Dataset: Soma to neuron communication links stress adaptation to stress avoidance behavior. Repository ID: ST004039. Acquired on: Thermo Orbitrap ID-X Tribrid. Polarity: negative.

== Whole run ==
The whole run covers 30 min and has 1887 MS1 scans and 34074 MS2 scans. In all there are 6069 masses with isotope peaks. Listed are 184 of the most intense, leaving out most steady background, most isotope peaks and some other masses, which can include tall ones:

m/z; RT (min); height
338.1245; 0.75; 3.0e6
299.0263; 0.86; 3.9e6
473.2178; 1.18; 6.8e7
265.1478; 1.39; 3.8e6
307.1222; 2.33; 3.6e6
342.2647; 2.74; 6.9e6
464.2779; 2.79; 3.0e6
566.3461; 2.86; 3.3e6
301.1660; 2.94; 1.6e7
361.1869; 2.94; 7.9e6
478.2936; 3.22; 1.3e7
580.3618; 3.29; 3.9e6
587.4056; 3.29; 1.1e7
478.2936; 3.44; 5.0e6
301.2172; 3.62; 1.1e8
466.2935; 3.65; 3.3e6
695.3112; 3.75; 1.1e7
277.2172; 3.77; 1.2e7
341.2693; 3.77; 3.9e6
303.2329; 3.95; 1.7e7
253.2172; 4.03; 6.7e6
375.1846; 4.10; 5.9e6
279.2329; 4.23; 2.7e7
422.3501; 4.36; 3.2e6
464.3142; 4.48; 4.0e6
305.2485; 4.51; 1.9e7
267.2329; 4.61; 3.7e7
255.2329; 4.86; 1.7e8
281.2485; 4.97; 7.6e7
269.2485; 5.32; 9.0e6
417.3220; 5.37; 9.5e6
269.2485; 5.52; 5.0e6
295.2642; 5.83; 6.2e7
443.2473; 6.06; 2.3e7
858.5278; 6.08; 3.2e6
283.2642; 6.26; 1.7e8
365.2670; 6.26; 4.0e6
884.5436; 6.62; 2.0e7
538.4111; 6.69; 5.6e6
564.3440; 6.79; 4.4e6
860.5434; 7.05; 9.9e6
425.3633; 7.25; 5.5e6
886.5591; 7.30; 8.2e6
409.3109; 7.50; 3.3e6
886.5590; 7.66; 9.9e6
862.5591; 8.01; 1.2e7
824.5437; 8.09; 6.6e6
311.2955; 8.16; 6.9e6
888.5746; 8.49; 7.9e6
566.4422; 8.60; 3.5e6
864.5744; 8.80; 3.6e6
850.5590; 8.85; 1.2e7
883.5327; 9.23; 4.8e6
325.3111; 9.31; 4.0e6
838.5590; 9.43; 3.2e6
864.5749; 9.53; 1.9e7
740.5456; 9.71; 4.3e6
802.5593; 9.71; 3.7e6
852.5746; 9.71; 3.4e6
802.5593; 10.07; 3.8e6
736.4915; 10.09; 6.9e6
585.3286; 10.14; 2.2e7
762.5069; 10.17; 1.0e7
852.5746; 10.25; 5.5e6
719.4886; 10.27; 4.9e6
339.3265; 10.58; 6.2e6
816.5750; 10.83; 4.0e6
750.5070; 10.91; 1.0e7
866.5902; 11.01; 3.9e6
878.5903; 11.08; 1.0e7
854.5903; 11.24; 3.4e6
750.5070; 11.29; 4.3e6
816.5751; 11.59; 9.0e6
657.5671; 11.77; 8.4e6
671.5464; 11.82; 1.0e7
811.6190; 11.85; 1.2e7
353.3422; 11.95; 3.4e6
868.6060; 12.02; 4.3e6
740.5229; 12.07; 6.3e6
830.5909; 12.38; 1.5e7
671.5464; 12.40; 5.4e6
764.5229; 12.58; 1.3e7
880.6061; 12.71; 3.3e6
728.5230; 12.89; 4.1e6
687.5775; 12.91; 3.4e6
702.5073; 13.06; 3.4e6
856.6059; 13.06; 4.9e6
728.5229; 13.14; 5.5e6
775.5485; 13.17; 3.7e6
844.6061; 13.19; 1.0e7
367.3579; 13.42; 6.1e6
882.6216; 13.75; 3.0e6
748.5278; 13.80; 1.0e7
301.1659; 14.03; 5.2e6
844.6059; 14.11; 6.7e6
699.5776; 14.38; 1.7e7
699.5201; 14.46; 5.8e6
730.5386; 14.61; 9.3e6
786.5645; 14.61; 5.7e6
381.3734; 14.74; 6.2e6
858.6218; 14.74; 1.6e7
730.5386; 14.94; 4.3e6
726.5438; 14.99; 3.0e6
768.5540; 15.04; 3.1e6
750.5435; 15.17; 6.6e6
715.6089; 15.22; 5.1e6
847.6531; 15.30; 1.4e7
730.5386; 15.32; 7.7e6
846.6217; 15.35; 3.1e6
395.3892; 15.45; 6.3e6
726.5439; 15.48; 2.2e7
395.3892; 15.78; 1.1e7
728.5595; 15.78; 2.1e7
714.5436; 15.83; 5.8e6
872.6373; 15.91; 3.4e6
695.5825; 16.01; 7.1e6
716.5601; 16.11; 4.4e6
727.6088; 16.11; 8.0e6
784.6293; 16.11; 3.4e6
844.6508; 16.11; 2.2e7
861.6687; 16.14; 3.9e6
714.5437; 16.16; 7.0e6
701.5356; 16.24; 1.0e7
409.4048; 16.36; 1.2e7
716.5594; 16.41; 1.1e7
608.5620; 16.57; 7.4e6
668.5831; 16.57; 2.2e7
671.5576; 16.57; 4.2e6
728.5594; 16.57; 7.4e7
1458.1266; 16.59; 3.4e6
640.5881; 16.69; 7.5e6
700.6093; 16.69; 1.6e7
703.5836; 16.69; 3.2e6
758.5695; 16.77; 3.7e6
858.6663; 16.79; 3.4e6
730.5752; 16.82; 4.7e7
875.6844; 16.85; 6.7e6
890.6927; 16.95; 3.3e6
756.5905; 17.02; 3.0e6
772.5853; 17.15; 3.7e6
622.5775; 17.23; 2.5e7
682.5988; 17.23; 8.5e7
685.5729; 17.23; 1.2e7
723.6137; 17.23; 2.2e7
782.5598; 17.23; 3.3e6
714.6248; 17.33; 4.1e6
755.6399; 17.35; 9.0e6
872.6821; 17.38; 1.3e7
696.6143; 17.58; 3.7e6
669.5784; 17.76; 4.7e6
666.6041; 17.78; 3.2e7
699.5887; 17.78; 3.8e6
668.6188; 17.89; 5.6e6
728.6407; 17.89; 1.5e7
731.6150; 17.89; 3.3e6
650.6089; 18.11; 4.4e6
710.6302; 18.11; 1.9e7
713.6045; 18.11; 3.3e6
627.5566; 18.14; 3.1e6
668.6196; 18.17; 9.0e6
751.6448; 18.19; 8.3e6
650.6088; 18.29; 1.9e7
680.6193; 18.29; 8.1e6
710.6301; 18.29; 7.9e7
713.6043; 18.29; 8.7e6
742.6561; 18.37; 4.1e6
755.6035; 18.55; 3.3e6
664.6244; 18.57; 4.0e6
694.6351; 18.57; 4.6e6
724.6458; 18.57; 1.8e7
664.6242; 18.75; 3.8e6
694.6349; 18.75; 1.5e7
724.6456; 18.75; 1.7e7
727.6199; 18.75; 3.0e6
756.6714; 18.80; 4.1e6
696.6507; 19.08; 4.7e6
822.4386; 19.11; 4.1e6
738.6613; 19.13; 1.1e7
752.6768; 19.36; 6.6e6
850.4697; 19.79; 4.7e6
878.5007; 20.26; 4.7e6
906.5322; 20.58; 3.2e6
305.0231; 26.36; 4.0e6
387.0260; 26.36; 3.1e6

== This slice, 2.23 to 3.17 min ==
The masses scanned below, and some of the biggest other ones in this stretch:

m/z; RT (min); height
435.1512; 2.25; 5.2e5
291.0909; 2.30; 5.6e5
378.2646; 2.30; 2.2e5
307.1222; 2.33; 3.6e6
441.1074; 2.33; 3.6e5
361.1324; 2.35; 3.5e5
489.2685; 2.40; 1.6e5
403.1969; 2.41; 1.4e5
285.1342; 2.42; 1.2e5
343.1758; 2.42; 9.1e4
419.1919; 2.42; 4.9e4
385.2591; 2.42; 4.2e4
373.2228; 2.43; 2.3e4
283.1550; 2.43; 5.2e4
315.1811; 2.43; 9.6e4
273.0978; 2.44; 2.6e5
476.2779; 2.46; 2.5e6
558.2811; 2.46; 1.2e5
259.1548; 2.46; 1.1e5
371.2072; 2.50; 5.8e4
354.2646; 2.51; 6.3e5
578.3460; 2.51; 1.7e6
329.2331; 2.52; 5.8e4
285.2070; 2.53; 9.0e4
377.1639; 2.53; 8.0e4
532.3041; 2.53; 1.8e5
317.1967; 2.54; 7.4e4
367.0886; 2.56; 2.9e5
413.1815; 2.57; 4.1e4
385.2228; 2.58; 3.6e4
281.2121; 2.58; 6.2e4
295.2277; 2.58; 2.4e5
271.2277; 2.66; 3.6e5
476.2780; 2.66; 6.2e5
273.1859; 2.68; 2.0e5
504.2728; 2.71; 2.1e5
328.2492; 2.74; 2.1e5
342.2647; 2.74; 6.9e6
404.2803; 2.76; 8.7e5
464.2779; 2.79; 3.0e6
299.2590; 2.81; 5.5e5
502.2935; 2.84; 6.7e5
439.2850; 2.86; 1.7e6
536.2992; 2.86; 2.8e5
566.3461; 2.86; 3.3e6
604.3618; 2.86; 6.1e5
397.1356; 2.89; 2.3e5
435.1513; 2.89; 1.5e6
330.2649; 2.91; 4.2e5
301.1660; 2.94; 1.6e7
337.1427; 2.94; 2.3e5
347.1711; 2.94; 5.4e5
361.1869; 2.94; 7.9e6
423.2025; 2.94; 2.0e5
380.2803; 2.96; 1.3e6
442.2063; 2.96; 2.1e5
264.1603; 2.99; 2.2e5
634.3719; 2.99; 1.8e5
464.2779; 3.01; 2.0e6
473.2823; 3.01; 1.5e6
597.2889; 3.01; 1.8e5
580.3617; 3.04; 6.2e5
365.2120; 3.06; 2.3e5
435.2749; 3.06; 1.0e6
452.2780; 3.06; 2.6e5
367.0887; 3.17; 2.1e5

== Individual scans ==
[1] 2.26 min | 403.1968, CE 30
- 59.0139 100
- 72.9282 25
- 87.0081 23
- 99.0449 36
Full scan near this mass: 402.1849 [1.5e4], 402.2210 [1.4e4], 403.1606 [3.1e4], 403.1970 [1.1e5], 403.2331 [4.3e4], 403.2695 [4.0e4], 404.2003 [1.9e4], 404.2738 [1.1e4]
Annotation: Composition C19H31O9-; not identified further.
Peak formulas, by exact mass:
- 59.0139 C2H3O2-
- 87.0081 C3H3O3-
- 99.0449 C5H7O2-

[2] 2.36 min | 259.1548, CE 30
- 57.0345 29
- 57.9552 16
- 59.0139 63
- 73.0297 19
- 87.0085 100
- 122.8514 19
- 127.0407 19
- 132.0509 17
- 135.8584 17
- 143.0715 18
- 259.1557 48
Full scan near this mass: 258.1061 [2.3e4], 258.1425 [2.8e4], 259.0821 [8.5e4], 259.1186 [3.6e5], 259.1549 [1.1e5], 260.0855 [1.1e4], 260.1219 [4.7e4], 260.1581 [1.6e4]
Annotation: Composition C13H23O5-; not identified further.
Peak formulas, by exact mass:
- 57.0345 C3H5O-
- 59.0139 C2H3O2-
- 73.0297 C3H5O2- (loss of C10H18O3)
- 87.0085 C3H3O3- (loss of C10H20O2)
- 127.0407 C6H7O3- (loss of C7H16O2)
- 143.0715 C7H11O3- (loss of C6H12O2)
- 259.1557 C13H23O5- (precursor)

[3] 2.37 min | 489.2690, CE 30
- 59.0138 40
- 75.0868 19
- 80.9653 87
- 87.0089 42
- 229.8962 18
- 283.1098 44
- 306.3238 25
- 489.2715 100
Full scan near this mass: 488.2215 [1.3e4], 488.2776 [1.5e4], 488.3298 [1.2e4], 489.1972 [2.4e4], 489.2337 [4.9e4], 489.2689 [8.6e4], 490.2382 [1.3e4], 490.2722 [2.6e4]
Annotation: No confident formula. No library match. The spectrum may be mixed.

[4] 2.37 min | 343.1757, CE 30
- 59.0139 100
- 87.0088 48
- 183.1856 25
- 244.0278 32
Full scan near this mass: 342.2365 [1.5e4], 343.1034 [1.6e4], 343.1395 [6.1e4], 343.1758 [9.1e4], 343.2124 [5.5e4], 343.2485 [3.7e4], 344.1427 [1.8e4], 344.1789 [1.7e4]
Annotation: Composition C17H27O7-; not identified further.
Peak formulas, by exact mass:
- 59.0139 C2H3O2-
- 87.0088 C3H3O3-

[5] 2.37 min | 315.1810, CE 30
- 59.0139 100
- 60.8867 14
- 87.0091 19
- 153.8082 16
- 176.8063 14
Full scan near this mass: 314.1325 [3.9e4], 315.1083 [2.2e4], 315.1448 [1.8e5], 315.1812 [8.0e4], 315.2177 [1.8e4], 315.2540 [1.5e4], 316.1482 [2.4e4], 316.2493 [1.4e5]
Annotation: Composition C16H27O6-; not identified further.
Peak formulas, by exact mass:
- 59.0139 C2H3O2-
- 87.0091 C3H3O3-

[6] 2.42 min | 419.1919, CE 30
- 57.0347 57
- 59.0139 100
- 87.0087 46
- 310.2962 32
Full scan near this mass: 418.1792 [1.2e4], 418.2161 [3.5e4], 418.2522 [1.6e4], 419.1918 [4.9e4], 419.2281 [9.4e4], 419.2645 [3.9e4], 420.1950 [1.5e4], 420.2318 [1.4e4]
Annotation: Composition C19H31O10-; not identified further.
Peak formulas, by exact mass:
- 57.0347 C3H5O-
- 59.0139 C2H3O2-
- 87.0087 C3H3O3-

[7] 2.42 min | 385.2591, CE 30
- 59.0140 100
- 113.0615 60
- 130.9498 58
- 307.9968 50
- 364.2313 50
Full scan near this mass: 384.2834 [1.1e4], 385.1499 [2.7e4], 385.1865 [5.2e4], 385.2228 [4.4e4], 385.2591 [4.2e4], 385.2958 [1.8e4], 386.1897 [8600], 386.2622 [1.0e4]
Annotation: Composition C21H37O6-; not identified further.
Peak formulas, by exact mass:
- 59.0140 C2H3O2-
- 113.0615 C6H9O2-

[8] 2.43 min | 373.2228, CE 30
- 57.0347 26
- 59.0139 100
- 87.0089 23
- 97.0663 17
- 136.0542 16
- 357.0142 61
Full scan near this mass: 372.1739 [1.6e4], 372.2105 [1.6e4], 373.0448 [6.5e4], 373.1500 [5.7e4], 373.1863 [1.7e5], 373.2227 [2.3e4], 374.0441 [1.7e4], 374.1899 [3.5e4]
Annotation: No confident formula. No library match. The spectrum may be mixed.

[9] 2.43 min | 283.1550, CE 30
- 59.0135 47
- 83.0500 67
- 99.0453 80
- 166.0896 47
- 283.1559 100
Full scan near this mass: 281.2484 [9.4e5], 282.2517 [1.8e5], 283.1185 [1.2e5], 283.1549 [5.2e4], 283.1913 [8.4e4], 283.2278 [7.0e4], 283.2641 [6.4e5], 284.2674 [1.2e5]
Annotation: Tentative composition C15H23O5-. The spectrum may be mixed.
Peak formulas, by exact mass:
- 59.0135 C2H3O2-
- 83.0500 C5H7O-
- 99.0453 C5H7O2- (loss of C10H16O3)
- 283.1559 C15H23O5- (precursor)

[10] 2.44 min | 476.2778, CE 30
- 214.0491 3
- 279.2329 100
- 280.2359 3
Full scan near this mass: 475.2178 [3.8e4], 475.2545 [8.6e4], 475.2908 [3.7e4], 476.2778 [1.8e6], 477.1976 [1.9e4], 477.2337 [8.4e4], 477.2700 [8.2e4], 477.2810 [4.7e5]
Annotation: Ion C23H43NO7P-, likely [M-H]- of C23H44NO7P; structure open. Likely class: Glycerophospholipids.
Peak formulas, by exact mass:
- 279.2329 C18H31O2- (loss of C5H12NO5P)

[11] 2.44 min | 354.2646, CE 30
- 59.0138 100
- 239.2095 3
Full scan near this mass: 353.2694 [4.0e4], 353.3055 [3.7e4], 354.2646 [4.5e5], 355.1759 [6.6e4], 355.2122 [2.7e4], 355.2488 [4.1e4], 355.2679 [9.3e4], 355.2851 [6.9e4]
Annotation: Composition C20H36NO4-; not identified further.
Peak formulas, by exact mass:
- 59.0138 C2H3O2-

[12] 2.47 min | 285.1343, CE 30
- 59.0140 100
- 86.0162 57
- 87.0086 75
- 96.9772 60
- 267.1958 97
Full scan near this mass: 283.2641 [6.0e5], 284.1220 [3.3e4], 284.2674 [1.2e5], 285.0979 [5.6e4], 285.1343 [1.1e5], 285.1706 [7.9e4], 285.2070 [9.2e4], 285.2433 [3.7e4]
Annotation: Tentative composition C14H21O6-. This scan alone may not settle the call. The spectrum may be mixed.
Peak formulas, by exact mass:
- 59.0140 C2H3O2-
- 87.0086 C3H3O3- (loss of C11H18O3)
Chance of each structure for C14H22O6 [M-H]-:
- 2-(3,7-dimethylocta-2,6-dienoxy)-3-hydroxybutanedioic acid, CC(C)=CCCC(C)=CCOC(C(=O)O)C(O)C(=O)O, p=15%
- not listed, p=85%

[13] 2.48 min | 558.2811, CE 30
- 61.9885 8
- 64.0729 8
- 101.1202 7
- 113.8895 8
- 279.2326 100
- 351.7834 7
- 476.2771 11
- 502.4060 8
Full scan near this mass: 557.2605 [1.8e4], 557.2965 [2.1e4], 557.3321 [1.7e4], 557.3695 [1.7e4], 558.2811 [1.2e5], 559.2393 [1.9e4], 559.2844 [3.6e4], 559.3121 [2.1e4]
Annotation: Comes out with scan 10, and the two masses fit one molecule, C23H44NO7P, as [M-H]- there and [M-H+CH3COONa]- here. From this scan alone: Ranked ion formulas (unconfirmed): C29H40N3O8- 0.42. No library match.

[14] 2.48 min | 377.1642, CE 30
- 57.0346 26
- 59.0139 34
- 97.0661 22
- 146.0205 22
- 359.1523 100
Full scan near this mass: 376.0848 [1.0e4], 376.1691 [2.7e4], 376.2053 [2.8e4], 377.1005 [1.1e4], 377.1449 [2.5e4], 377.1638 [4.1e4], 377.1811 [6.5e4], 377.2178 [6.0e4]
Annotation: Ranked ion formulas (unconfirmed): C17H29O7S- 0.49. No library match. The spectrum may be mixed.

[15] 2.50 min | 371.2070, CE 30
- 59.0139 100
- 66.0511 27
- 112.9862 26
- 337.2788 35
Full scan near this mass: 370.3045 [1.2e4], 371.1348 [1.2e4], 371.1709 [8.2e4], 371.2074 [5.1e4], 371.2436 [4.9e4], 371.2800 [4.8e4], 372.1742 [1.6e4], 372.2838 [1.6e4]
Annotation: Composition C19H31O7-; not identified further.
Peak formulas, by exact mass:
- 59.0139 C2H3O2-

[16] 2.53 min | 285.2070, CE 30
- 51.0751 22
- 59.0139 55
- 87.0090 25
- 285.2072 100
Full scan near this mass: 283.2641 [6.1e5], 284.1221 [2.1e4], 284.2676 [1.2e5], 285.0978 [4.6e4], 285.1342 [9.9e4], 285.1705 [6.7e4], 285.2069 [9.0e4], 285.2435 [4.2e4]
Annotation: Composition C16H29O4-; not identified further.
Peak formulas, by exact mass:
- 59.0139 C2H3O2-
- 87.0090 C3H3O3- (loss of C13H26O)
- 285.2072 C16H29O4- (precursor)

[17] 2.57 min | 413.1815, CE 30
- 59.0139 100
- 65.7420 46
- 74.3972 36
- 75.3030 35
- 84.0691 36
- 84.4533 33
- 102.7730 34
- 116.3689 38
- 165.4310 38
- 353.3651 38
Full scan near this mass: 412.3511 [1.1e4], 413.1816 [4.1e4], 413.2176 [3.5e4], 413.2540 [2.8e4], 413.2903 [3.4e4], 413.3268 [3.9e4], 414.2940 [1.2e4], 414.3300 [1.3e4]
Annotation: Tentative composition C20H29O9-. Another ion of the same compound would help confirm this. Some main peaks are unassigned, so the spectrum may be mixed. The spectrum may be mixed.

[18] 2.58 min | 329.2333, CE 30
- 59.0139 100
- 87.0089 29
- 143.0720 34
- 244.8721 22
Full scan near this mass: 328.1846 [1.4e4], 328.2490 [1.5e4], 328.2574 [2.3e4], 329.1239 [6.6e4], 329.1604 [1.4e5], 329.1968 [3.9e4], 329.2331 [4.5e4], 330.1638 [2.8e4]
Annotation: Tentative composition C18H33O5-. The spectrum may be mixed.
Peak formulas, by exact mass:
- 59.0139 C2H3O2-
- 87.0089 C3H3O3-
- 143.0720 C7H11O3- (loss of C11H22O2)

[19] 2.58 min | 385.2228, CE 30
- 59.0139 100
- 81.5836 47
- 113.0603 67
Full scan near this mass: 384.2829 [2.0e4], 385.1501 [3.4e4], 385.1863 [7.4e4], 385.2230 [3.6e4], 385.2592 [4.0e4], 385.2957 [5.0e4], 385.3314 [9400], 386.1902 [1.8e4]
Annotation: Tentative composition C20H33O7-. The spectrum may be mixed.
Peak formulas, by exact mass:
- 59.0139 C2H3O2-
- 113.0603 C6H9O2-

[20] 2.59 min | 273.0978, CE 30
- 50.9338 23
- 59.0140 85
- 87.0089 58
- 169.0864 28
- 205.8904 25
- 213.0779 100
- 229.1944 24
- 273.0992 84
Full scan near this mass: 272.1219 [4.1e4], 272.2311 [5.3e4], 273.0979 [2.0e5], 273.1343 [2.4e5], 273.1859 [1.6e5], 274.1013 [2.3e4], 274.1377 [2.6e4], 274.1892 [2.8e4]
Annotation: Composition C12H17O7-; not identified further. This scan alone may not settle the call. The spectrum may be mixed.

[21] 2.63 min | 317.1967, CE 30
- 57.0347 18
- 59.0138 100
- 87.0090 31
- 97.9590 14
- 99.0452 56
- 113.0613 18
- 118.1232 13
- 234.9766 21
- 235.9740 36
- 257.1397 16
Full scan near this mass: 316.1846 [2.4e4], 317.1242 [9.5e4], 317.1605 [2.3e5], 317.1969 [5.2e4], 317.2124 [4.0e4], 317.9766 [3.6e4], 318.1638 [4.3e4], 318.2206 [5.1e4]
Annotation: Tentative composition C16H29O6-. The spectrum may be mixed.
Peak formulas, by exact mass:
- 57.0347 C3H5O-
- 59.0138 C2H3O2-
- 87.0090 C3H3O3-
- 99.0452 C5H7O2-
- 113.0613 C6H9O2-
- 257.1397 C13H21O5- (loss of C3H8O)

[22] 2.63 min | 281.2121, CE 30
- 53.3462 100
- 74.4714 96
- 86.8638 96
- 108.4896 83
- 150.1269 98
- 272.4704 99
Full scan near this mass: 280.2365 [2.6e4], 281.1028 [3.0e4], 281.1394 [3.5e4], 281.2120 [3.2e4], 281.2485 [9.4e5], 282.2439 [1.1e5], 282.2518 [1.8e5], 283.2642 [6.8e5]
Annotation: Tentative composition C17H29O3-. Another ion of the same compound would help confirm this. The spectrum may be mixed.

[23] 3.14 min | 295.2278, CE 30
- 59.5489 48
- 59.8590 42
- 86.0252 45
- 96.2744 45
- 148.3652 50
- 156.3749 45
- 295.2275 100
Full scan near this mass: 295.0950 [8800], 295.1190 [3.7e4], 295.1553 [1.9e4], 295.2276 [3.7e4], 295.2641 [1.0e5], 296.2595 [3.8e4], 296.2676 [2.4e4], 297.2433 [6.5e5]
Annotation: Tentative composition C18H31O3-. Another ion of the same compound would help confirm this. The spectrum may be mixed.

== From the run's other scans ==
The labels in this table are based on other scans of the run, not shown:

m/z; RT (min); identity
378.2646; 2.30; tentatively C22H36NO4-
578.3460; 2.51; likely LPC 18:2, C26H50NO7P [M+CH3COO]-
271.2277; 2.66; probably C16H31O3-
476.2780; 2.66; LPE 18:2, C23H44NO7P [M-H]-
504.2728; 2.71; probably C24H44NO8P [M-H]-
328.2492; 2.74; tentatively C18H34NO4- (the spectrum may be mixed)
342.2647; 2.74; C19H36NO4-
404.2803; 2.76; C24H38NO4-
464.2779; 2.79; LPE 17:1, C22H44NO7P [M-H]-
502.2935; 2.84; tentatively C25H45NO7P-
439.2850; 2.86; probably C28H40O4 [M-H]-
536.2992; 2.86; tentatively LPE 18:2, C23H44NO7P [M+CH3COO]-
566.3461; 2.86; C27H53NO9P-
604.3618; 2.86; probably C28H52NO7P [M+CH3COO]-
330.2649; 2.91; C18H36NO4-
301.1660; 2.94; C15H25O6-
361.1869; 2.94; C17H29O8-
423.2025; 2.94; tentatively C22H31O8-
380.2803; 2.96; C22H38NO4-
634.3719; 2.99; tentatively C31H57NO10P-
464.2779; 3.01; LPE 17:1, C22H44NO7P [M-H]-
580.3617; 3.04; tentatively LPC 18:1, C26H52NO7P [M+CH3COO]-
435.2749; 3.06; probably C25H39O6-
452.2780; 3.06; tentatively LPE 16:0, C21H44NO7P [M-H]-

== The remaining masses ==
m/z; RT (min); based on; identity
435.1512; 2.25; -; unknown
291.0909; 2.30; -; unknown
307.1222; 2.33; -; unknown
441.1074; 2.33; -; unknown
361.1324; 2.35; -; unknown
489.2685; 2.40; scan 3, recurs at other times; unknown (perhaps background, or a peak's tail)
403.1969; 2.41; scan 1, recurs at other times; C19H31O9- (perhaps background, or a peak's tail)
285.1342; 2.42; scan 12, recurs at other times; tentatively C14H21O6- (the spectrum may be mixed) (perhaps background, or a peak's tail)
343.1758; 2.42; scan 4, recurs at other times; C17H27O7- (perhaps background, or a peak's tail)
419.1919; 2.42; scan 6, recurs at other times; C19H31O10- (perhaps background, or a peak's tail)
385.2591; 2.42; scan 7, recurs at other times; C21H37O6- (perhaps background, or a peak's tail)
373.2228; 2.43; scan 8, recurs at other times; unknown (perhaps background, or a peak's tail)
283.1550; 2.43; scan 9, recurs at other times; tentatively C15H23O5- (the spectrum may be mixed) (perhaps background, or a peak's tail)
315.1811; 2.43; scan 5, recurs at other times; C16H27O6- (perhaps background, or a peak's tail)
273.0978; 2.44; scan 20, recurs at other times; probably C12H17O7- (the spectrum may be mixed) (perhaps background, or a peak's tail)
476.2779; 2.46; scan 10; probably C23H44NO7P [M-H]-
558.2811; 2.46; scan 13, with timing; probably [M-H+CH3COONa]- of the molecule that gives 476.2779 (C23H44NO7P)
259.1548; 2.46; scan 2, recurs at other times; C13H23O5- (perhaps background, or a peak's tail)
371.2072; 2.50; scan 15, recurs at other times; C19H31O7- (perhaps background, or a peak's tail)
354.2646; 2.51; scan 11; C20H36NO4-
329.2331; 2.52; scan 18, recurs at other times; tentatively C18H33O5- (the spectrum may be mixed) (perhaps background, or a peak's tail)
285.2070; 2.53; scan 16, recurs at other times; C16H29O4- (perhaps background, or a peak's tail)
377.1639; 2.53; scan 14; unknown
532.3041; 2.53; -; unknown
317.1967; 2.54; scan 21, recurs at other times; tentatively C16H29O6- (the spectrum may be mixed) (perhaps background, or a peak's tail)
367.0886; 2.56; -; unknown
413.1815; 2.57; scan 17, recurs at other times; tentatively C20H29O9- (the spectrum may be mixed) (perhaps background, or a peak's tail)
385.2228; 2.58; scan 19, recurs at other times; tentatively C20H33O7- (the spectrum may be mixed) (perhaps background, or a peak's tail)
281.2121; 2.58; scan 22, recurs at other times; tentatively C17H29O3- (the spectrum may be mixed) (perhaps background, or a peak's tail)
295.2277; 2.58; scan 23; tentatively C18H31O3- (the spectrum may be mixed)
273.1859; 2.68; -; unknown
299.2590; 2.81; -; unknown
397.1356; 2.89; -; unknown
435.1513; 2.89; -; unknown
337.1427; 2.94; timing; probably [M+Cl]- of the molecule that gives 301.1660 (C15H26O6)
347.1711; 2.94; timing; probably [M+HCOO]- of the molecule that gives 301.1660 (C15H26O6)
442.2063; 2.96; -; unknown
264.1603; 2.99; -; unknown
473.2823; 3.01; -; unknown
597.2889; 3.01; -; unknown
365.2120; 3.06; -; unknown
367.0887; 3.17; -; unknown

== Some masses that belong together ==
- At 2.46 min, 2 masses probably come from one molecule, C23H44NO7P: 476.2779 [M-H]- and 558.2811 [M-H+CH3COONa]-.
- At 2.94 min, 3 masses probably come from one molecule, C15H26O6: 301.1660 [M-H]-, 347.1711 [M+HCOO]- and 337.1427 [M+Cl]-.